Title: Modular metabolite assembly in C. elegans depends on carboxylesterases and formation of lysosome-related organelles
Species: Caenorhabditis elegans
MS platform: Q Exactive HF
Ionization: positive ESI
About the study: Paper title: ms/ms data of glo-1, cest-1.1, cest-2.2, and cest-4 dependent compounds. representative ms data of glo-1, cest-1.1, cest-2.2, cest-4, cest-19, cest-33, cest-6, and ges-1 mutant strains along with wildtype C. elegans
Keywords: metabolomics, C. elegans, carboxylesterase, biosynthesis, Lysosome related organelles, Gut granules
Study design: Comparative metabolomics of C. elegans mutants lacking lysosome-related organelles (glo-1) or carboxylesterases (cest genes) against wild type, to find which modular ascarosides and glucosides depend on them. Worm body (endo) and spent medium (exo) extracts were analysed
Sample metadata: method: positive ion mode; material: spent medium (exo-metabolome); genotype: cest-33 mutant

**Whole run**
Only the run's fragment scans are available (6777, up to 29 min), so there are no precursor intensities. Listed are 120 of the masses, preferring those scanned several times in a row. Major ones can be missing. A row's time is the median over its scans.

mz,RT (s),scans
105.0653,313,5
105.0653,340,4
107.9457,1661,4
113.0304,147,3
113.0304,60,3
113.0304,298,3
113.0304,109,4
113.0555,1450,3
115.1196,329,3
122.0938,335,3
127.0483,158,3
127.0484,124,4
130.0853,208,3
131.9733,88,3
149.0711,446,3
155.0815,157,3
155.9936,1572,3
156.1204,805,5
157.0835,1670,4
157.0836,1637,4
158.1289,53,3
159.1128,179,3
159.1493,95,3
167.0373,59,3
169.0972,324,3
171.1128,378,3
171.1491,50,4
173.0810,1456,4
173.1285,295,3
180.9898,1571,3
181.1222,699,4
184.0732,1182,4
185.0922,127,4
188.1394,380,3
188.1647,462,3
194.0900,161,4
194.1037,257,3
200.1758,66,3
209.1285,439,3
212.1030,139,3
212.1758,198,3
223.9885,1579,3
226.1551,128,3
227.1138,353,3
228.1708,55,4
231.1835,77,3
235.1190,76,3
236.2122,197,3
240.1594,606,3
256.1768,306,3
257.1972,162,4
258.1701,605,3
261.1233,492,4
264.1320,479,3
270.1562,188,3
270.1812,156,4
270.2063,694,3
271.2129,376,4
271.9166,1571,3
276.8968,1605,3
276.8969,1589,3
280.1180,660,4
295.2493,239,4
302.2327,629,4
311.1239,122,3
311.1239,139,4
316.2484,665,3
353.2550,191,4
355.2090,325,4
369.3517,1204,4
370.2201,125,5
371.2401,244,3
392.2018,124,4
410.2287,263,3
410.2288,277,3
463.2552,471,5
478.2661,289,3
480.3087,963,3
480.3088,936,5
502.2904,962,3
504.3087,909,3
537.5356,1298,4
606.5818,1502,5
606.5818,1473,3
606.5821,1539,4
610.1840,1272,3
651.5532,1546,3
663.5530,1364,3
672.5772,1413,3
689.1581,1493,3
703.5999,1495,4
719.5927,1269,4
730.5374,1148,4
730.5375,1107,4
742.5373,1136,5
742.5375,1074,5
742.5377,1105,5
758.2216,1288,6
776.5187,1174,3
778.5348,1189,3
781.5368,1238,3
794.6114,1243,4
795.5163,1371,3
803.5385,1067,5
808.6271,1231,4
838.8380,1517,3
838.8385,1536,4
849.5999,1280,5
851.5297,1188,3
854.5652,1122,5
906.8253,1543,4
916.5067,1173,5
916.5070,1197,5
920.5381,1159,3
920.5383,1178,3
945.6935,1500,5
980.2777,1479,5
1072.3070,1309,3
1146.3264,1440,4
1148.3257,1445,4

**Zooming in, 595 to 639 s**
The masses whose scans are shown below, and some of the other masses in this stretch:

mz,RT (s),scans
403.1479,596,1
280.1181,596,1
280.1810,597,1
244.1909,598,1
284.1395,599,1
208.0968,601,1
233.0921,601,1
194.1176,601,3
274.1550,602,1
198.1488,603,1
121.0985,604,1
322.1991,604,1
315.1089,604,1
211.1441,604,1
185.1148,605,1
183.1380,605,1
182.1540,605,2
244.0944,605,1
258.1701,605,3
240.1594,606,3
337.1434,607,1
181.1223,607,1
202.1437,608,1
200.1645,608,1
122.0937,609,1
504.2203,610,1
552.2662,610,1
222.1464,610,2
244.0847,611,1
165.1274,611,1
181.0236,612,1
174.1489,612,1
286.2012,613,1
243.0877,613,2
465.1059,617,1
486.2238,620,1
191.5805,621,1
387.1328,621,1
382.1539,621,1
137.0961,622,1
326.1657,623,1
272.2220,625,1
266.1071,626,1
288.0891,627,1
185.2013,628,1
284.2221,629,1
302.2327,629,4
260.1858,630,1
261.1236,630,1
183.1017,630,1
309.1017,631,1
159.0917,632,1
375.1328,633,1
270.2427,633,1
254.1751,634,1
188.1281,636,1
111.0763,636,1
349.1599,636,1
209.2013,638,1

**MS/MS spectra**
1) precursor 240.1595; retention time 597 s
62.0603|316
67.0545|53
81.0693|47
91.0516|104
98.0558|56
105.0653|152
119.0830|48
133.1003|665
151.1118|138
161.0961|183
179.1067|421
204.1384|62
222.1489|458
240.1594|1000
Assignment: Composition C13H22NO3+; not identified further.
Peak formulas, by exact mass: 62.0603: C2H8NO+ | 67.0545: C5H7+ | 81.0693: C6H9+ | 133.1003: C10H13+ | 151.1118: C10H15O+ loss of C3H7NO2 | 161.0961: C11H13O+ | 179.1067: C11H15O2+ loss of C2H7NO | 204.1384: C13H18NO+ loss of 2 H2O | 222.1489: C13H20NO2+ loss of H2O | 240.1594: precursor

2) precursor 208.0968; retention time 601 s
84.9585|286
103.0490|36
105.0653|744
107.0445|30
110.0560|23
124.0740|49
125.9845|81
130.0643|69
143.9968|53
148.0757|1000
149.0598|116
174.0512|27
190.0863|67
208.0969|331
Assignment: C11H14NO3+; most likely C11H13NO3 as [M+H]+. No structure assigned.
Peak formulas, by exact mass: 130.0643: C9H8N+ loss of C2H6O3 | 148.0757: C9H10NO+ loss of C2H4O2 | 149.0598: C9H9O2+ loss of C2H5NO | 190.0863: C11H12NO2+ loss of H2O | 208.0969: precursor

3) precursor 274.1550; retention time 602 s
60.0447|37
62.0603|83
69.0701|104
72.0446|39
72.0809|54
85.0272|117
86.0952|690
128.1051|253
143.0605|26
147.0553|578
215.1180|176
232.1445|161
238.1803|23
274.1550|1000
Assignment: C15H20N3O2+; most likely C15H19N3O2 as [M+H]+. No structure assigned.
Peak formulas, by exact mass: 60.0447: C2H6NO+ | 62.0603: C2H8NO+ | 69.0701: C5H9+ | 72.0446: C3H6NO+ | 72.0809: C4H10N+ | 86.0952: C5H12N+ | 147.0553: C8H7N2O+ | 215.1180: C13H15N2O+ loss of C2H5NO | 232.1445: C13H18N3O+ loss of C2H2O | 274.1550: precursor

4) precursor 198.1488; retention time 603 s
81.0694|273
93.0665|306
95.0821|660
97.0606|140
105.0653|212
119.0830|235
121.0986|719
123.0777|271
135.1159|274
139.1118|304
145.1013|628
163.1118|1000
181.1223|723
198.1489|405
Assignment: Tentative composition C11H20NO2+.
Peak formulas, by exact mass: 81.0694: C6H9+ | 135.1159: C10H15+ loss of CH5NO2 | 139.1118: C9H15O+ loss of C2H5NO | 145.1013: C11H13+ loss of 2 H2O + NH3 | 163.1118: C11H15O+ loss of H2O + NH3 | 181.1223: C11H17O2+ loss of NH3 | 198.1489: precursor

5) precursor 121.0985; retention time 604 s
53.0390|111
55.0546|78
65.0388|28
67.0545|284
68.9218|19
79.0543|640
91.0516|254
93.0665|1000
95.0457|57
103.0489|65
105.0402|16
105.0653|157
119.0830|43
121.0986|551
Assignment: Precursor loses C2H4 to 93.0665. Low-mass fragments fit 105.0653 C3H9N2O2+.

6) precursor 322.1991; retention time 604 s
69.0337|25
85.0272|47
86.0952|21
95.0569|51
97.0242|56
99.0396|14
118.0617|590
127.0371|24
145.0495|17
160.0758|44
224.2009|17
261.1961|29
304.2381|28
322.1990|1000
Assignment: C16H29NNaO4+; most likely C16H29NO4 as [M+Na]+. No structure assigned. Another ion of the same compound would help confirm this.
Peak formulas, by exact mass: 69.0337: C4H5O+ | 85.0272: C4H5O2+ | 118.0617: C6H9NNa+ | 160.0758: C10H10NO+ | 322.1990: precursor

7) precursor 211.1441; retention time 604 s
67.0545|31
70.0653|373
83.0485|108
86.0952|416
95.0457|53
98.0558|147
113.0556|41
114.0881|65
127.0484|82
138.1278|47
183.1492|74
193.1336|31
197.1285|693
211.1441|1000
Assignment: C11H19N2O2+; most likely C11H18N2O2 as [M+H]+. No structure assigned.
Ranked candidates for C11H18N2O2 [M+H]+: 0.35 Cyclo(proline-leucine), CC(C)CC1NC(=O)C2CCCN2C1=O | 0.05 CCCCC1NC(=O)C2CCCN2C1=O | 0.60 other
Peak formulas, by exact mass: 67.0545: C5H7+ | 70.0653: C4H8N+ | 83.0485: C5H7O+ | 86.0952: C5H12N+ | 138.1278: C9H16N+ loss of C2H3NO2 | 183.1492: C10H19N2O+ loss of CO | 193.1336: C11H17N2O+ loss of H2O | 197.1285: C10H17N2O2+ loss of CH2 | 211.1441: precursor

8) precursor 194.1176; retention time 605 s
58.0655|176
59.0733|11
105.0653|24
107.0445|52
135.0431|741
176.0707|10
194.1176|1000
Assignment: [M]+ of C11H16NO2; best candidate, uncertain: (4-carboxyphenyl)methyl-trimethylazanium, C[N+](C)(C)Cc1ccc(C(=O)O)cc1.
Ranked candidates for C11H16NO2 [M]+: 0.58 (4-carboxyphenyl)methyl-trimethylazanium, C[N+](C)(C)Cc1ccc(C(=O)O)cc1 | 0.06 (3-carboxyphenyl)methyl-trimethylazanium, C[N+](C)(C)Cc1cccc(C(=O)O)c1 | 0.36 other
Peak formulas, by exact mass: 58.0655: C3H8N+ | 135.0431: C8H7O2+ loss of C3H9N | 194.1176: precursor

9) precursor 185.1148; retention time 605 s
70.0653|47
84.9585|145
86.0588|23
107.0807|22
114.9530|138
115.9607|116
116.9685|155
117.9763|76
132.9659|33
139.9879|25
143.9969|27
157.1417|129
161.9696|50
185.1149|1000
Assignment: Unknown.

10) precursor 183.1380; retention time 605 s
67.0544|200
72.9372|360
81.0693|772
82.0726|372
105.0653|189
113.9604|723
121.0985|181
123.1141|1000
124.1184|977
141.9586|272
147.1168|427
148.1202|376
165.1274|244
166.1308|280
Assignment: Composition C11H19O2+; not identified further. Another ion of the same compound would help confirm this. Some main peaks are unassigned, so the spectrum may be mixed.

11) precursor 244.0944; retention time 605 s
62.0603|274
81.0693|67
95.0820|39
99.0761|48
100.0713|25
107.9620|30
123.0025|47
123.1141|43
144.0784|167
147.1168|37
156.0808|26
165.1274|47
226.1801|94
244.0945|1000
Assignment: [M+Na]+ of C12H15NO3; best candidate, uncertain: O=C(O)CCC(=O)NCCc1ccccc1. Another ion of the same compound would help confirm this.
Peak formulas, by exact mass: 62.0603: C2H8NO+ | 81.0693: C6H9+ | 144.0784: C8H11NNa+ | 147.1168: C11H15+ loss of CNNaO3 | 156.0808: C11H10N+ | 244.0945: precursor

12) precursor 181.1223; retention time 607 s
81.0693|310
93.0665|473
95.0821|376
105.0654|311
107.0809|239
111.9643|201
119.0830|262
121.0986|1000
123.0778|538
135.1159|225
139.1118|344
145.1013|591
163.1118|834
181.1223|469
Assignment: Composition C11H17O2+; not identified further. This scan alone may not settle the call.

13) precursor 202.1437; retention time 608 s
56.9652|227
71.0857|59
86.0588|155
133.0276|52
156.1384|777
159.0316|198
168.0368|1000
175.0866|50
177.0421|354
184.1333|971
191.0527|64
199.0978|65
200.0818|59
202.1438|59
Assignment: C10H20NO3+; most likely C10H19NO3 as [M+H]+. No structure assigned.
Peak formulas, by exact mass: 71.0857: C5H11+ | 86.0588: C4H8NO+ | 156.1384: C9H18NO+ loss of CH2O2 | 184.1333: C10H18NO2+ loss of H2O | 202.1438: precursor

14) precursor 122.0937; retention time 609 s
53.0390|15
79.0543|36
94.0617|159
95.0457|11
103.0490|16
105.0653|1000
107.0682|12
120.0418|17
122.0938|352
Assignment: Precursor loses C2H4 to 94.0617. Low-mass fragments fit 105.0653 C3H9N2O2+.

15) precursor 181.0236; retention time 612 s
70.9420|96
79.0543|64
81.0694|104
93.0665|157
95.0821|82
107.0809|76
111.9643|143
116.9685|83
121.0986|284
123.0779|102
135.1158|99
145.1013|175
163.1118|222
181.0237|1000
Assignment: No annotation.

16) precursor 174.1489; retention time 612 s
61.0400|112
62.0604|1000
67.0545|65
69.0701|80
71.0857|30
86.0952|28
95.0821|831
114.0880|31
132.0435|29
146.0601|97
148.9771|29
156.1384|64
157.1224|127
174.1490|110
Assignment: Tentative composition C9H20NO2+. This spectrum alone may not be enough to confirm it.
Peak formulas, by exact mass: 62.0604: C2H8NO+ | 67.0545: C5H7+ | 69.0701: C5H9+ | 156.1384: C9H18NO+ loss of H2O | 157.1224: C9H17O2+ loss of NH3 | 174.1490: precursor

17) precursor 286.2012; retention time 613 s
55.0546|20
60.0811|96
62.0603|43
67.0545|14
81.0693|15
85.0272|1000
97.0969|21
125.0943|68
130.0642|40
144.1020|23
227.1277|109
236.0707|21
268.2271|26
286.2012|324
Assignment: Tentative composition C15H28NO4+. This spectrum alone may not be enough to confirm it.
Peak formulas, by exact mass: 60.0811: C3H10N+ | 62.0603: C2H8NO+ | 85.0272: C4H5O2+ | 130.0642: C9H8N+ | 227.1277: C12H19O4+ loss of C3H9N | 286.2012: precursor

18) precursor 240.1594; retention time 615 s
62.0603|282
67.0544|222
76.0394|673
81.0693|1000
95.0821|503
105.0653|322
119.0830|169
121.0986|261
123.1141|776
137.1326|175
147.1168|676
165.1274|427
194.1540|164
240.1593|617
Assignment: Composition C13H22NO3+; not identified further.
Peak formulas, by exact mass: 62.0603: C2H8NO+ | 67.0544: C5H7+ | 76.0394: C2H6NO2+ | 81.0693: C6H9+ | 137.1326: C10H17+ | 147.1168: C11H15+ loss of C2H7NO3 | 165.1274: C11H17O+ loss of C2H5NO2 | 194.1540: C12H20NO+ loss of CH2O2 | 240.1593: precursor

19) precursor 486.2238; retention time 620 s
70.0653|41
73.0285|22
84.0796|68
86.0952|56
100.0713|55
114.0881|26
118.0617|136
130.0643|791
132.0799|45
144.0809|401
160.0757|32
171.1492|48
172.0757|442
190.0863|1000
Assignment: Tentative composition C25H32N3O7+.
Peak formulas, by exact mass: 70.0653: C4H8N+ | 84.0796: C5H10N+ | 86.0952: C5H12N+ | 130.0643: C9H8N+ | 132.0799: C9H10N+ | 144.0809: C10H10N+ | 171.1492: C9H19N2O+ | 172.0757: C11H10NO+ | 190.0863: C11H12NO2+

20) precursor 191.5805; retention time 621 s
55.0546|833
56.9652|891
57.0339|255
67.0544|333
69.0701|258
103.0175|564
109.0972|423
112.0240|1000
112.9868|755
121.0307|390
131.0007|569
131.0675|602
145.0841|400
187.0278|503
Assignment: No annotation.

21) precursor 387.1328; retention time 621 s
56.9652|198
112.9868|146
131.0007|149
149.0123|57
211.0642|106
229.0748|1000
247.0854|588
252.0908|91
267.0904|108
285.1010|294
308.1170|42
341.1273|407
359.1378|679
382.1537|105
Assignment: Ranked ion formulas (unconfirmed): C14H29O8P2+, score 0.13.

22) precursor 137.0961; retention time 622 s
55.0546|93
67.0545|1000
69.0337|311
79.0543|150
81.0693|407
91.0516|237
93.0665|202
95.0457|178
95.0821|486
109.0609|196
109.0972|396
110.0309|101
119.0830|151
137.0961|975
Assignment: Composition C9H13O+; not identified further. Another ion of the same compound would help confirm this.

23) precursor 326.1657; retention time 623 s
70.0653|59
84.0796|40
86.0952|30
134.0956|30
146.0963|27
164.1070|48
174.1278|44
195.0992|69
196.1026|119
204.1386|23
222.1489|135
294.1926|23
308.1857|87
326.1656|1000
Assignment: Low-mass fragments fit 146.0963 C10H12N+, 134.0956 C9H12N+, 70.0653 C4H8N+. Commonly read as 70.0653 (proline immonium), though other structures fit.

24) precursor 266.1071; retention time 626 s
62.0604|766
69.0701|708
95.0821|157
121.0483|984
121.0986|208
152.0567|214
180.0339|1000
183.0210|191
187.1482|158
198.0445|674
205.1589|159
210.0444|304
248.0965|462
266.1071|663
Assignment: C11H16N5OS+; most likely C11H15N5OS as [M+H]+. No structure assigned.
Ranked candidates for C11H15N5OS [M+H]+: 0.21 CC(C)=CCNc1nc(S(C)=O)nc2nc[nH]c12 (in silico) | 0.79 other
Peak formulas, by exact mass: 62.0604: C2H8NO+ | 69.0701: C5H9+ | 152.0567: C5H6N5O+ | 180.0339: C6H6N5S+ loss of C5H10O | 183.0210: C5H5N5OS+• | 198.0445: C6H8N5OS+ loss of C5H8 | 210.0444: C7H8N5OS+ loss of C4H8 | 248.0965: C11H14N5S+ loss of H2O | 266.1071: precursor

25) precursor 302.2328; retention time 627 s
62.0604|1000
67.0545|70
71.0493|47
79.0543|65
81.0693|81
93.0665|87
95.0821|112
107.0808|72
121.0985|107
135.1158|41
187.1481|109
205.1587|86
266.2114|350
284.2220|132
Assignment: C16H32NO4+; most likely C16H31NO4 as [M+H]+. No structure assigned.
Peak formulas, by exact mass: 62.0604: C2H8NO+ | 67.0545: C5H7+ | 71.0493: C4H7O+ | 79.0543: C6H7+ | 81.0693: C6H9+ | 135.1158: C10H15+ | 187.1481: C14H19+ | 205.1587: C14H21O+ | 266.2114: C16H28NO2+ loss of 2 H2O | 284.2220: C16H30NO3+ loss of H2O

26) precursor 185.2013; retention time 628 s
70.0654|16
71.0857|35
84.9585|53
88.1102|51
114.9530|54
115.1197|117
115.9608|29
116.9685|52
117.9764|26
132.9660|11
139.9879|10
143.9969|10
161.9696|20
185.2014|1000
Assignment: C11H25N2+; most likely C11H24N2 as [M+H]+. No structure assigned.

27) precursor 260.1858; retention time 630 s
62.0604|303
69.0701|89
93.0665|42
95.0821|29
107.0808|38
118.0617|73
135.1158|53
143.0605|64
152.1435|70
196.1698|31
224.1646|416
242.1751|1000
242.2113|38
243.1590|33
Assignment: Composition C13H26NO4+; not identified further.
Peak formulas, by exact mass: 62.0604: C2H8NO+ | 69.0701: C5H9+ | 135.1158: C10H15+ | 152.1435: C10H18N+ | 224.1646: C13H22NO2+ loss of 2 H2O | 242.1751: C13H24NO3+ loss of H2O

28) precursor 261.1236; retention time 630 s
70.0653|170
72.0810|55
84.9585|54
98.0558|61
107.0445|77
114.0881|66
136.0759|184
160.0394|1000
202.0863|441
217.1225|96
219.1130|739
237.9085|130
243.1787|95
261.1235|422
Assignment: C14H17N2O3+; most likely C14H16N2O3 as [M+H]+. No structure assigned.
Peak formulas, by exact mass: 70.0653: C4H8N+ | 72.0810: C4H10N+ | 107.0445: C2H7N2O3+ | 136.0759: C8H10NO+ | 160.0394: C9H6NO2+ | 202.0863: C12H12NO2+ loss of C2H5NO | 219.1130: C12H15N2O2+ loss of C2H2O | 261.1235: precursor

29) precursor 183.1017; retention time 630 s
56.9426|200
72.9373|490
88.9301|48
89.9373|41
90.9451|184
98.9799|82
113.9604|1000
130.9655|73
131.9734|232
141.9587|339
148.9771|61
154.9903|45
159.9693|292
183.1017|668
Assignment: Likely inorganic or metal-containing ion.

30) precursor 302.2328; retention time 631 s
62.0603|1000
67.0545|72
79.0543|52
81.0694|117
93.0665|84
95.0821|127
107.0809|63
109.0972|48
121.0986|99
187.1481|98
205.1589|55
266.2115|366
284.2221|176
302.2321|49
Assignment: C16H32NO4+; most likely C16H31NO4 as [M+H]+. No structure assigned.
Peak formulas, by exact mass: 62.0603: C2H8NO+ | 67.0545: C5H7+ | 79.0543: C6H7+ | 81.0694: C6H9+ | 187.1481: C14H19+ | 205.1589: C14H21O+ | 302.2321: precursor

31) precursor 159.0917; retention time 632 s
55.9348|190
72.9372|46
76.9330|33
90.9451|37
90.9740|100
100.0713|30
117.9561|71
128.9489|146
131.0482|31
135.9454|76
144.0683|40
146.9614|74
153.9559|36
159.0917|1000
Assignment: Composition C10H11N2+; not identified further. Another ion of the same compound would help confirm this.

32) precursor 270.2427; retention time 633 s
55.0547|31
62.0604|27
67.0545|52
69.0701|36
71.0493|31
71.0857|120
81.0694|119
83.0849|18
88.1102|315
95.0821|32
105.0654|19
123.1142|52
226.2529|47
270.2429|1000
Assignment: C16H32NO2+; most likely C16H31NO2 as [M+H]+. No structure assigned.

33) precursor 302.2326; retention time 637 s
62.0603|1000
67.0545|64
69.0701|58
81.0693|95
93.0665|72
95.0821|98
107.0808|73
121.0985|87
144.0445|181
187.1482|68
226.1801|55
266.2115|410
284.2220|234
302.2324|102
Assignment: C16H32NO4+; most likely C16H31NO4 as [M+H]+. No structure assigned.
Peak formulas, by exact mass: 62.0603: C2H8NO+ | 67.0545: C5H7+ | 69.0701: C5H9+ | 81.0693: C6H9+ | 187.1482: C14H19+ | 226.1801: C13H24NO2+ loss of C3H8O2 | 266.2115: C16H28NO2+ loss of 2 H2O | 284.2220: C16H30NO3+ loss of H2O | 302.2324: precursor

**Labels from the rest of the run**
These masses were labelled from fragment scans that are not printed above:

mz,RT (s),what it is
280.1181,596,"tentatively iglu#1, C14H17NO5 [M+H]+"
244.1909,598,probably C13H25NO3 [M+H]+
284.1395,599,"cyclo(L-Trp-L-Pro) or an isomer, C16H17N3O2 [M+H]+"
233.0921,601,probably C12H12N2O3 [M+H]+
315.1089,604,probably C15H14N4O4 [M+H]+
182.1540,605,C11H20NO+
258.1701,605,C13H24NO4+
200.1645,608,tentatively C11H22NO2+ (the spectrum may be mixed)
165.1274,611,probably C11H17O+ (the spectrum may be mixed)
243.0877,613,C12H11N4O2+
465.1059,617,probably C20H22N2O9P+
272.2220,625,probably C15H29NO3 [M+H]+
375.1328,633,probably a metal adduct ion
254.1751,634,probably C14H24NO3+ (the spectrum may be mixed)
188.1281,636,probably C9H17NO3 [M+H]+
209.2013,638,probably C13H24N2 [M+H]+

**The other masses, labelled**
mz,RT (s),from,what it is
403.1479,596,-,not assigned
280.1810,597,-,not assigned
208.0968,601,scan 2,probably C11H13NO3 [M+H]+
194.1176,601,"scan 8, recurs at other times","tentatively (4-carboxyphenyl)methyl-trimethylazanium, C11H16NO2 [M]+, usually a lab contaminant (perhaps background, or a peak's tail)"
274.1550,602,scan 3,probably C15H19N3O2 [M+H]+
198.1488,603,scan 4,tentatively C11H20NO2+
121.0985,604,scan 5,not assigned
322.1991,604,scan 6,probably C16H29NO4 [M+Na]+
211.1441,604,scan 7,probably C11H18N2O2 [M+H]+
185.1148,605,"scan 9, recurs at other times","not assigned (perhaps background, or a peak's tail)"
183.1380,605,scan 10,probably C11H19O2+ (the spectrum may be mixed)
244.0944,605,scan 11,"tentatively O=C(O)CCC(=O)NCCc1ccccc1, C12H15NO3 [M+Na]+"
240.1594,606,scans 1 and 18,C13H22NO3+
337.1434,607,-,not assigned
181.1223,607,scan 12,probably C11H17O2+
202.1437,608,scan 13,probably C10H19NO3 [M+H]+
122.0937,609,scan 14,not assigned
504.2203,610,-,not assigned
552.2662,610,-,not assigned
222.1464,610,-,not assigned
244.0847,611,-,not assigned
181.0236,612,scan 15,not assigned
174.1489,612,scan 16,tentatively C9H20NO2+
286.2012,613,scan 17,tentatively C15H28NO4+
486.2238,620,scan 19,tentatively C25H32N3O7+
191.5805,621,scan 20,not assigned
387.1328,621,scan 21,not assigned
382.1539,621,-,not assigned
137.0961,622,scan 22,probably C9H13O+
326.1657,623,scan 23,not assigned
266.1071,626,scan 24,probably C11H15N5OS [M+H]+
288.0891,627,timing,probably [M+Na]+ of the molecule that gives 266.1071 (C11H15N5OS)
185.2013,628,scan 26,probably C11H24N2 [M+H]+
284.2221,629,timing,probably [M+H-H2O]+ of the molecule that gives 302.2327 (C16H31NO4)
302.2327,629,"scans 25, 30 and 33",probably C16H31NO4 [M+H]+
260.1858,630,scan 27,C13H26NO4+
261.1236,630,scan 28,probably C14H16N2O3 [M+H]+
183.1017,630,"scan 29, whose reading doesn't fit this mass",not assigned
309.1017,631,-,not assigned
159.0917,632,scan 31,probably C10H11N2+
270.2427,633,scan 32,probably C16H31NO2 [M+H]+
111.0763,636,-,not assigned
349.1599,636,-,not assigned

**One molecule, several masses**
- At 626 s, 2 masses probably come from one molecule, C11H15N5OS: 266.1071 [M+H]+ and 288.0891 [M+Na]+.
- At 629 s, 2 masses probably come from one molecule, C16H31NO4: 302.2327 [M+H]+ and 284.2221 [M+H-H2O]+.